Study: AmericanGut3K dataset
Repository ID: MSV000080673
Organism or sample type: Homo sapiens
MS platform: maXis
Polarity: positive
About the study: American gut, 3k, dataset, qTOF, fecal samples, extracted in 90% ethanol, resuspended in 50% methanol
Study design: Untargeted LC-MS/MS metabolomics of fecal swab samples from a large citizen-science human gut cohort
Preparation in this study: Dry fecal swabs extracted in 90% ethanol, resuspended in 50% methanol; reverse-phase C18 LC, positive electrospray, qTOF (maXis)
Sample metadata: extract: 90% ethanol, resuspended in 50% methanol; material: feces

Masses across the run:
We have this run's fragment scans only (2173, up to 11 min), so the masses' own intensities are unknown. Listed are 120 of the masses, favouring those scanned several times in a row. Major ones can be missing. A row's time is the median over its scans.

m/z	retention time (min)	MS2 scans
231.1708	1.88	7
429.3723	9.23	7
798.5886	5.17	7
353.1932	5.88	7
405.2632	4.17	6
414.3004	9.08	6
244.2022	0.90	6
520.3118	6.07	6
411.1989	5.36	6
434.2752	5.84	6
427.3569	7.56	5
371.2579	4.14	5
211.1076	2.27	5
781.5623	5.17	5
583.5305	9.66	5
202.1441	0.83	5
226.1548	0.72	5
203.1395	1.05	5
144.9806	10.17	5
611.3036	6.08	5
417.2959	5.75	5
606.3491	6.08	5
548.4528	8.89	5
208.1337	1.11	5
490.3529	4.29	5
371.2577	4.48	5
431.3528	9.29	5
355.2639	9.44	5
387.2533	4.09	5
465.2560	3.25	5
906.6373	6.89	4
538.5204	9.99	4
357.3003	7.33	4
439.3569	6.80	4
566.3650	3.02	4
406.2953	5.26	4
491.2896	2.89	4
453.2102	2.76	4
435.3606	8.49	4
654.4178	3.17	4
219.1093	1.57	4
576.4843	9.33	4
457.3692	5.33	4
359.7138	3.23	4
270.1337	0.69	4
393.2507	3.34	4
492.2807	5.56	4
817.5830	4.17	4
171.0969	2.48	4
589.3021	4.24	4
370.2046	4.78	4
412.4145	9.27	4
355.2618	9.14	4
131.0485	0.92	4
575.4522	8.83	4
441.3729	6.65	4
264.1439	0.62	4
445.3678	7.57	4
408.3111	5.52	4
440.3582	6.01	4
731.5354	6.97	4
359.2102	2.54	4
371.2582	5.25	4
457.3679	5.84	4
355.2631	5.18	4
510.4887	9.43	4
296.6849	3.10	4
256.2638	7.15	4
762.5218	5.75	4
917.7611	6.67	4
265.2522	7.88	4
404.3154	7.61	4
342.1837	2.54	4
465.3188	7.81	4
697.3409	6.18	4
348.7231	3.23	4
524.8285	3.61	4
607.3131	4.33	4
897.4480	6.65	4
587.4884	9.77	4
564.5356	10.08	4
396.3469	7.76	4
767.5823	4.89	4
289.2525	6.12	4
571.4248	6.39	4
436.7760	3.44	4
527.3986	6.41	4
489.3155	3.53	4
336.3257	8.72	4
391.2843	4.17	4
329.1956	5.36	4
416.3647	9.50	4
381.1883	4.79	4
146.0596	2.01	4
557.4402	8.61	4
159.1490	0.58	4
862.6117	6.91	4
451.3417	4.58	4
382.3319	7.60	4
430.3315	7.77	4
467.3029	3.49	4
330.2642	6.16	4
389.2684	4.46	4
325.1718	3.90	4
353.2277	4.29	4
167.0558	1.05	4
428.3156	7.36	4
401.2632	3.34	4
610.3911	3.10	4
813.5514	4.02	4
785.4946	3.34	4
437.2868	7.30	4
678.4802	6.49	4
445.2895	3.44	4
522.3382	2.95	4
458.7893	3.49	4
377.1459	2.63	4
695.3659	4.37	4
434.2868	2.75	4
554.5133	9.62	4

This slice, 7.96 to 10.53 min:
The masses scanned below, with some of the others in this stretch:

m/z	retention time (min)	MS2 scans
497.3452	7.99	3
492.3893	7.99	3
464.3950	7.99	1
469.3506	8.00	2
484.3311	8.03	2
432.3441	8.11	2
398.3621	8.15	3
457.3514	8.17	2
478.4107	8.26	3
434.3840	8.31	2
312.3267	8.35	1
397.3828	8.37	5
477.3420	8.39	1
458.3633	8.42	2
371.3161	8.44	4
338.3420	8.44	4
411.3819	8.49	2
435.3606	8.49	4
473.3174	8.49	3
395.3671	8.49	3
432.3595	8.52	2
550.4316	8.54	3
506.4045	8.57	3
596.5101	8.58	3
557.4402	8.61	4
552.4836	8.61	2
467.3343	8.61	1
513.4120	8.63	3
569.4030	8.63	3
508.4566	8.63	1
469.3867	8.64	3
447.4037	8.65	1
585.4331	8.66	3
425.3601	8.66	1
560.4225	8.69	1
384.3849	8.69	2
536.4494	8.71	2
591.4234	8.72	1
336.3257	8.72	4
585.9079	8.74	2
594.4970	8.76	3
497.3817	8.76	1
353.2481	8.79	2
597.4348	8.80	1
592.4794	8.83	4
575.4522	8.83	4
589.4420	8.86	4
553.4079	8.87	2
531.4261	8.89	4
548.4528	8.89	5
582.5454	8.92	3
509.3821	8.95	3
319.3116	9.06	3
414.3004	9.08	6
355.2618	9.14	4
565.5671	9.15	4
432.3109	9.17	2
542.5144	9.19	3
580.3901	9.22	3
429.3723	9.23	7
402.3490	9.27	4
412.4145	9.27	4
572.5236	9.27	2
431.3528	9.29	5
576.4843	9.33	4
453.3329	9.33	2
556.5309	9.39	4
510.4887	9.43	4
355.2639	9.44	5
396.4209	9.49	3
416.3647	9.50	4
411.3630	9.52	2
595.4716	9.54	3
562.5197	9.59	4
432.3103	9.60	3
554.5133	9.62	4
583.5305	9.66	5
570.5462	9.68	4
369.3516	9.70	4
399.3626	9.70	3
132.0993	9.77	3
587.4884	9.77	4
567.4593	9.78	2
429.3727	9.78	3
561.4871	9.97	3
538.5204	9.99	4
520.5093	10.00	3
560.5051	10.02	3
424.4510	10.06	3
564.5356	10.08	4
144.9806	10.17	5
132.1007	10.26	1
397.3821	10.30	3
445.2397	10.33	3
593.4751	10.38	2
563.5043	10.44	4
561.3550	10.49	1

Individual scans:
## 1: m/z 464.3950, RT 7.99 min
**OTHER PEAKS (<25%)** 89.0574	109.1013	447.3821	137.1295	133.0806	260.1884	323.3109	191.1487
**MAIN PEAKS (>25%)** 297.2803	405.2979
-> By mass alone: 109.1013 C8H13+. No formula scored well. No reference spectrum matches.

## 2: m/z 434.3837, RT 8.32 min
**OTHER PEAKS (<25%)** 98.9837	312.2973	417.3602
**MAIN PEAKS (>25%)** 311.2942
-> The ion is C24H52NO5+. Some main peaks are unassigned, so the spectrum may be mixed.

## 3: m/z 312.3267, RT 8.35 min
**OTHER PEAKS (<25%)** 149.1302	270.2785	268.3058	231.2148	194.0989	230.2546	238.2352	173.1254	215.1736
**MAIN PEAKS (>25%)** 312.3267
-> Precursor loses C3H6 to 270.2785. Best ion formula, uncertain: C20H42NO+. A better scan would help confirm this.

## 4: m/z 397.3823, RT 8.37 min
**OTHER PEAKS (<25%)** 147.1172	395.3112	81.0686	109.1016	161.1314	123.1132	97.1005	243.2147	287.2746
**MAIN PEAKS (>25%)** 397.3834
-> Assigned ions: 161.1314 C12H17+, 147.1172 C11H15+, 109.1016 C8H13+. Best ion formula, uncertain: C29H49+.

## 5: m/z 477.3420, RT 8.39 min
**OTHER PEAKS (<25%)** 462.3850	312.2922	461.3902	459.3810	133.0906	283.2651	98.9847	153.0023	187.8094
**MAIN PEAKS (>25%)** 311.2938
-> Best ion formula, uncertain: C25H49O8+. A better scan would help confirm this.

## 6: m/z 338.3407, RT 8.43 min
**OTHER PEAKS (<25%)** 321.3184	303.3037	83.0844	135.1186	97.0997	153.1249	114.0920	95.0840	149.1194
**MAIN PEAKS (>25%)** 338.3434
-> Precursor loses H2O + NH3 to 303.3037. No formula scored well. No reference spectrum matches.

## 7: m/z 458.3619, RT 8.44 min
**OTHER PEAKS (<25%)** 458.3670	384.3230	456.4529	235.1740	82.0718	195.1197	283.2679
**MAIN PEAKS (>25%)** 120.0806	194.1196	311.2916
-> Probably FA 20:1 amide of phenylalanine, C29H47NO3, as [M+H]+.

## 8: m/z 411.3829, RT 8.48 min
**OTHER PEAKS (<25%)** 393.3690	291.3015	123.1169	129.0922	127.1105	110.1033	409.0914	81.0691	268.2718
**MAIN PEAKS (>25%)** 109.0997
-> Fragments: 127.1105 C8H15O+, 123.1169 C9H15+, 81.0691 C6H9+. Best ion formula, uncertain: C26H51O3+.

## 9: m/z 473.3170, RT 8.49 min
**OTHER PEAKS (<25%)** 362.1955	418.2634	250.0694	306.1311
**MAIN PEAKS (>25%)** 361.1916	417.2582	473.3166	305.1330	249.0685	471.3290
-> Best ion formula, uncertain: C29H46O3P+. A better scan would help confirm this.

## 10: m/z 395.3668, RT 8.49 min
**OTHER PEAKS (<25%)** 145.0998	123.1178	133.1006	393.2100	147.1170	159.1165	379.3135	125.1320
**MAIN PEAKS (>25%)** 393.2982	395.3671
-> The ion is C29H47+. A better scan would help confirm this.

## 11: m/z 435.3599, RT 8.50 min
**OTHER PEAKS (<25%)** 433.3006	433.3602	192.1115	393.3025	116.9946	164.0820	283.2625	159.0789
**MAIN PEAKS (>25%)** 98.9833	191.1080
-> [M+H]+ of C24H51O4P; a weak lead is Tris(2-ethylhexyl)phosphate, CCCCC(CC)COP(=O)(OCC(CC)CCCC)OCC(CC)CCCC or something close to it.

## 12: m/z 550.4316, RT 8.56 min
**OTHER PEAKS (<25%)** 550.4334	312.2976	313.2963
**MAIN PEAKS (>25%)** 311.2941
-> Tentative formulas, best first: C29H60NO8+ 0.29. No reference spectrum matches.

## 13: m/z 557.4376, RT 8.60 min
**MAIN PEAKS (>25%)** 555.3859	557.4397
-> Best ion formula, uncertain: C30H62NaO7+. Another ion of the same compound would help confirm this.

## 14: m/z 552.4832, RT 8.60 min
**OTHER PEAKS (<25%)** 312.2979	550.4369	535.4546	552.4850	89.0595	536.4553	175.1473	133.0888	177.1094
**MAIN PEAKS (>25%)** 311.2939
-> Precursor loses NH3 to 535.4546. Assigned product ions: 535.4546 C30H63O7+, 175.1473 C13H19+. Ion C30H66NO7+, likely [M+NH4]+ of C30H62O7; structure open. Some main peaks are unassigned, so the spectrum may be mixed.

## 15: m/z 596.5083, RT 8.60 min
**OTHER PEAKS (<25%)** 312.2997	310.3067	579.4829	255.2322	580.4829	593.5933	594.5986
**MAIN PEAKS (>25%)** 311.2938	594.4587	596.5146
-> Ion C32H70NO8+, likely [M+NH4]+ of C32H66O8; structure open. A better scan would help confirm this.
Candidates for C32H66O8 [M+NH4]+, with the chance of each: CCCCCCCCCCCCCCCCCCOCCOCCOCCOCCOCCOCCOCCO 24% | not listed 76%

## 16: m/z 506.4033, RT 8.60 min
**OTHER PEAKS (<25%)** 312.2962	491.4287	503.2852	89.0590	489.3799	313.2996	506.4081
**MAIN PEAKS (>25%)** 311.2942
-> Tentative formulas, best first: C27H56NO7+ 0.37. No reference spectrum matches.

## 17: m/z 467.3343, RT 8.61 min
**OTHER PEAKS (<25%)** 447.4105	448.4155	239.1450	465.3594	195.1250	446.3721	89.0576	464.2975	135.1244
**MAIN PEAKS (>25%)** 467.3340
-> Best ion formula, uncertain: C27H47O6+. A better scan would help confirm this.

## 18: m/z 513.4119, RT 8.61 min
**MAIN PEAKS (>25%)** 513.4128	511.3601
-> The ion is C28H58NaO6+. Another ion of the same compound would help confirm this.

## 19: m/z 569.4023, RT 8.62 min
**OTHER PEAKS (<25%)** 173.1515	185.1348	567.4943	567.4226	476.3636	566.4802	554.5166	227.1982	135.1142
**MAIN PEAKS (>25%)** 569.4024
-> Best ion formula, uncertain: C30H58NaO8+. A better scan would help confirm this.

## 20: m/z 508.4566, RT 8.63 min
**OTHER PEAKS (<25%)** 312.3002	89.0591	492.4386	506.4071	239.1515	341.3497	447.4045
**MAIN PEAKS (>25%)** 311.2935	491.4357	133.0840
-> By mass alone: 89.0591 C4H9O2+. Possible markers: 89.0591 (polyethylene glycol unit). No formula scored well. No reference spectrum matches.

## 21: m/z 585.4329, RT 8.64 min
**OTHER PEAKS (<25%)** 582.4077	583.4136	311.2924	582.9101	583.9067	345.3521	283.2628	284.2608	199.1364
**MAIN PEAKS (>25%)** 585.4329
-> No formula scored well. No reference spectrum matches.

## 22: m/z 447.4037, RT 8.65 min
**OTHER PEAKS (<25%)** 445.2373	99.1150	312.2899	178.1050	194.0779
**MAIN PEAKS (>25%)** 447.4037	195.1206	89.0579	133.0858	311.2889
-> The ion is C26H55O5+. A better scan would help confirm this. Some main peaks are unassigned, so the spectrum may be mixed.

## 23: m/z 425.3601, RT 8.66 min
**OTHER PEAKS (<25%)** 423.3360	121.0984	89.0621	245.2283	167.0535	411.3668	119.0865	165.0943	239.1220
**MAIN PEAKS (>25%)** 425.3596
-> No formula scored well. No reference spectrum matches.

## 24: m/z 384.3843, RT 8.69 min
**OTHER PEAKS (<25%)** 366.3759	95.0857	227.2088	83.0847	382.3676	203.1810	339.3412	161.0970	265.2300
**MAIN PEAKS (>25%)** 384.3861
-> By mass alone: 95.0857 C7H11+, 83.0847 C6H11+. No formula scored well. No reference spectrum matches.

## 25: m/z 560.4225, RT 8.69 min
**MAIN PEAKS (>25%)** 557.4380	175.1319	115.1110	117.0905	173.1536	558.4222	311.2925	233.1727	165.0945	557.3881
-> By mass alone: 173.1536 C10H21O2+, 117.0905 C6H13O2+. No formula scored well. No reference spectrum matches.

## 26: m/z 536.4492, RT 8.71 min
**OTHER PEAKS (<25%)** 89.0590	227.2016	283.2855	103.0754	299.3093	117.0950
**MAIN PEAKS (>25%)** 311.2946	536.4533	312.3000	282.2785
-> Best ion formula, uncertain: C29H62NO7+. A better scan would help confirm this.

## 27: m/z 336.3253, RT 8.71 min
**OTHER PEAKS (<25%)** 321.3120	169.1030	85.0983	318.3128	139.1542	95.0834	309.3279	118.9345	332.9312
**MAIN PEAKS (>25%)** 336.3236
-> Best ion formula, uncertain: C22H42NO+. A better scan would help confirm this.

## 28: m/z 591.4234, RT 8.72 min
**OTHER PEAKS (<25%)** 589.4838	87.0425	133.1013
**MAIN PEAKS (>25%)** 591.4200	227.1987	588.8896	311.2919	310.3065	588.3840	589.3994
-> By mass alone: 133.1013 C10H13+. No formula scored well. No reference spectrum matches.

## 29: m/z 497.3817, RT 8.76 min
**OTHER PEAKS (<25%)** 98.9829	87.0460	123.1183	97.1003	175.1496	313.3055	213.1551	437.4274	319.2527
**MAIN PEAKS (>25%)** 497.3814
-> By mass alone: 97.1003 C7H13+. No formula scored well. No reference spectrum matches.

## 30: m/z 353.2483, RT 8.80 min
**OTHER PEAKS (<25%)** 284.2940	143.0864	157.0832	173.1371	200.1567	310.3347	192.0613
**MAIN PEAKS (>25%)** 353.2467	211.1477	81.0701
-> By mass alone: 81.0701 C6H9+. No formula scored well. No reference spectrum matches.

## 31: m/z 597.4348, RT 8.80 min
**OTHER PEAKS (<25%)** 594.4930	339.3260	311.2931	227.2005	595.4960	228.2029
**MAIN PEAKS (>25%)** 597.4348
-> Best ion formula, uncertain: C32H62NaO8+. Another ion of the same compound would help confirm this.

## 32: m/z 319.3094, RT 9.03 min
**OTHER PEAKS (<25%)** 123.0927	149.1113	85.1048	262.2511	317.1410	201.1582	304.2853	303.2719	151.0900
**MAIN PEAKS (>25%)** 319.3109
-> Best ion formula, uncertain: C21H39N2+. A better scan would help confirm this.

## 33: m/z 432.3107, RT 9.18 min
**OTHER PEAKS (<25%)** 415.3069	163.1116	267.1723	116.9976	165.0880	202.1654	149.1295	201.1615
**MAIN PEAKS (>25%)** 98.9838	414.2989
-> Precursor loses H2O to 414.2989. Assigned ions: 414.2989 C26H40NO3+, 163.1116 C11H15O+. The ion is C26H42NO4+. Some main peaks are unassigned, so the spectrum may be mixed.

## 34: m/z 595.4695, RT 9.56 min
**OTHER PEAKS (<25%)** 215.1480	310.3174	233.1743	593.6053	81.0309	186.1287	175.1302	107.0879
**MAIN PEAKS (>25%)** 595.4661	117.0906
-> By mass alone: 117.0906 C6H13O2+. No formula scored well. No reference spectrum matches.

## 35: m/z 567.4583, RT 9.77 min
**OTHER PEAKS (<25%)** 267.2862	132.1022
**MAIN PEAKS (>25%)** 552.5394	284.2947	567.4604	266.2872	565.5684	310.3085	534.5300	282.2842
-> By mass alone: 132.1022 C6H14NO2+. No formula scored well. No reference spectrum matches.

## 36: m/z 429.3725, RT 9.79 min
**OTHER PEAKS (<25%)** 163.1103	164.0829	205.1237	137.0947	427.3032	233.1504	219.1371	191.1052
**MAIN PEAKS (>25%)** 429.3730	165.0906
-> Peaks explained: 219.1371 C14H19O2+, 191.1052 C12H15O2+, 165.0906 C10H13O2+. Ion C29H49O2+, likely [M+H]+ of C29H48O2; structure open. Likely class: Prenol lipids.

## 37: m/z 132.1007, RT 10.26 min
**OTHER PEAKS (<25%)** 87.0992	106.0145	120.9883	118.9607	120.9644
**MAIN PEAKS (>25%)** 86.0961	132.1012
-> Precursor loses CH2O2 to 86.0961. By mass alone: 86.0961 C5H12N+. Possible markers: 86.0961 (leucine or isoleucine immonium). No formula scored well. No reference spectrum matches.

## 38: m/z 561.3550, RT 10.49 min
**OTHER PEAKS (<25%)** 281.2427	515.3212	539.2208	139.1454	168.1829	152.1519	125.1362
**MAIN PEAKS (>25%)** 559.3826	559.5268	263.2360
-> No formula scored well. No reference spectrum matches.

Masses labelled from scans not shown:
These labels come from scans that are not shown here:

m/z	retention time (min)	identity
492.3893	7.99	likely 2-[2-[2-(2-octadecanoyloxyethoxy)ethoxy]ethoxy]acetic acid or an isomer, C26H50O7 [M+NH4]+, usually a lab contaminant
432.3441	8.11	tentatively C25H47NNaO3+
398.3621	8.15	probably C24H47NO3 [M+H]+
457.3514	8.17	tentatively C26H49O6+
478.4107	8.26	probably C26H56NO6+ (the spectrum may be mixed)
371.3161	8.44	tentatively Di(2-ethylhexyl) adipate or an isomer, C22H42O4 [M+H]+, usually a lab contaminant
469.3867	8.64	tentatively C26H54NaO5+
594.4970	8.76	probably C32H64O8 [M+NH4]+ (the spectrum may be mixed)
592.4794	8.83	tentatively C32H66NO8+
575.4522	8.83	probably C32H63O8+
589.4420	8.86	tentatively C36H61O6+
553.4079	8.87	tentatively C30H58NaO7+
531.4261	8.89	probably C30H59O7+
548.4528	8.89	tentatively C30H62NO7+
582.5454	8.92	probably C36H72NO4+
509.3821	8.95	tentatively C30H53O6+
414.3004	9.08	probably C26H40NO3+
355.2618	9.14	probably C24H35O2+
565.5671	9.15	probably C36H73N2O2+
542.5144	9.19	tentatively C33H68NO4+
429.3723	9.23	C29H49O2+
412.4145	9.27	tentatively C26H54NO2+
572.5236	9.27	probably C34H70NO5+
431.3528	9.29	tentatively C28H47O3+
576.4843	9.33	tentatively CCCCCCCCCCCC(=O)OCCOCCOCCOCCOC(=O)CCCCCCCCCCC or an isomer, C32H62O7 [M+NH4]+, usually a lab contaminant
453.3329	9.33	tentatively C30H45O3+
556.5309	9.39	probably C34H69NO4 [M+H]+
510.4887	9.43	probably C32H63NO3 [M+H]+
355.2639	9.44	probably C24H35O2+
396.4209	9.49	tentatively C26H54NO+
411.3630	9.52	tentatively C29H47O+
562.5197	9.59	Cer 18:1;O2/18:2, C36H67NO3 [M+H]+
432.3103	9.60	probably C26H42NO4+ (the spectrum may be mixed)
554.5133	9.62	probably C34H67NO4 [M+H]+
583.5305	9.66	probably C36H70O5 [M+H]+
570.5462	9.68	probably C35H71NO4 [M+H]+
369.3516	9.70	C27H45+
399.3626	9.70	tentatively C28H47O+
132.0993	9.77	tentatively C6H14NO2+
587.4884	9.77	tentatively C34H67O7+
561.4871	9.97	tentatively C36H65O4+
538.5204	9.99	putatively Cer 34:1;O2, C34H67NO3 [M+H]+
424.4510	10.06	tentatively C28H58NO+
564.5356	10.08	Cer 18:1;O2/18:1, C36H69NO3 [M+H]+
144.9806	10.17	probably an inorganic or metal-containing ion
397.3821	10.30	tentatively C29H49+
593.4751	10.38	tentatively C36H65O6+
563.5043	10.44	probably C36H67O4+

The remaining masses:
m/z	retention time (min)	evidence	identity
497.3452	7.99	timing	probably [M+Na]+ of the molecule that gives 492.3893 (C26H50O7), usually a lab contaminant
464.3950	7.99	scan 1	unknown
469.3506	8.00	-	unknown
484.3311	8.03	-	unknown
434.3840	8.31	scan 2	probably C24H52NO5+ (the spectrum may be mixed)
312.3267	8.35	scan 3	tentatively C20H42NO+
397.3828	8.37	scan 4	tentatively C29H49+
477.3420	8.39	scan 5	tentatively C25H49O8+
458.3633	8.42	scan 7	likely FA 20:1 amide of phenylalanine, C29H47NO3 [M+H]+
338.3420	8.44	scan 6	unknown
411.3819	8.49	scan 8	tentatively C26H51O3+
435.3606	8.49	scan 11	tentatively Tris(2-ethylhexyl)phosphate or an isomer, C24H51O4P [M+H]+, usually a lab contaminant
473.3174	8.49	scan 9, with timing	tentatively C29H46O3P+, though it may just be [M+K]+ of the molecule that gives 435.3606 (tentatively Tris(2-ethylhexyl)phosphate or an isomer), usually a lab contaminant
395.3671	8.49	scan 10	probably C29H47+
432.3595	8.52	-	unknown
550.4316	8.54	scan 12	unknown
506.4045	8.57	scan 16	unknown
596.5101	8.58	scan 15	probably C32H66O8 [M+NH4]+
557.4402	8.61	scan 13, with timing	probably [M+Na]+ of the molecule that gives 552.4836 (C30H62O7)
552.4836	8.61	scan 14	probably C30H62O7 [M+NH4]+ (the spectrum may be mixed)
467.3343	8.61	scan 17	tentatively C27H47O6+
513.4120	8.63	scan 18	probably C28H58NaO6+
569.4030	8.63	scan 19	tentatively C30H58NaO8+
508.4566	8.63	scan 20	unknown
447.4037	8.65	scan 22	probably C26H55O5+ (the spectrum may be mixed)
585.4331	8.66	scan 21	unknown
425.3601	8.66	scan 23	unknown
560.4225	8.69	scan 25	unknown
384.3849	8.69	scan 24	unknown
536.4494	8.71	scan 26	tentatively C29H62NO7+
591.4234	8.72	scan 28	unknown
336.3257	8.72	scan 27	tentatively C22H42NO+
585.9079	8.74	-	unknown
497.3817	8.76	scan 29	unknown
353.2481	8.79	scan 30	unknown
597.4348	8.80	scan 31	tentatively C32H62NaO8+
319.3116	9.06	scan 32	tentatively C21H39N2+
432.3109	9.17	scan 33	probably C26H42NO4+ (the spectrum may be mixed)
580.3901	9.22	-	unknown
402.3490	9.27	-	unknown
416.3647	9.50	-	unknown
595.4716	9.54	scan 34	unknown
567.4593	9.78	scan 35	unknown
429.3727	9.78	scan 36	probably C29H48O2 [M+H]+
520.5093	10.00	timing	probably [M+H-H2O]+ of the molecule that gives 538.5204 (putatively Cer 34:1;O2)
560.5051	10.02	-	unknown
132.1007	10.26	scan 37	unknown
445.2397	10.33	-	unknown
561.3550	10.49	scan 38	unknown

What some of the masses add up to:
- At 7.99 min, 2 masses probably come from one molecule, likely 2-[2-[2-(2-octadecanoyloxyethoxy)ethoxy]ethoxy]acetic acid or an isomer (C26H50O7), usually a lab contaminant: 492.3893 [M+NH4]+ and 497.3452 [M+Na]+.
- At 8.61 min, 2 masses probably come from one molecule, C30H62O7: 552.4836 [M+NH4]+ and 557.4402 [M+Na]+.
- At 9.99 min, 2 masses probably come from one molecule, putatively Cer 34:1;O2 (C34H67NO3): 538.5204 [M+H]+ and 520.5093 [M+H-H2O]+.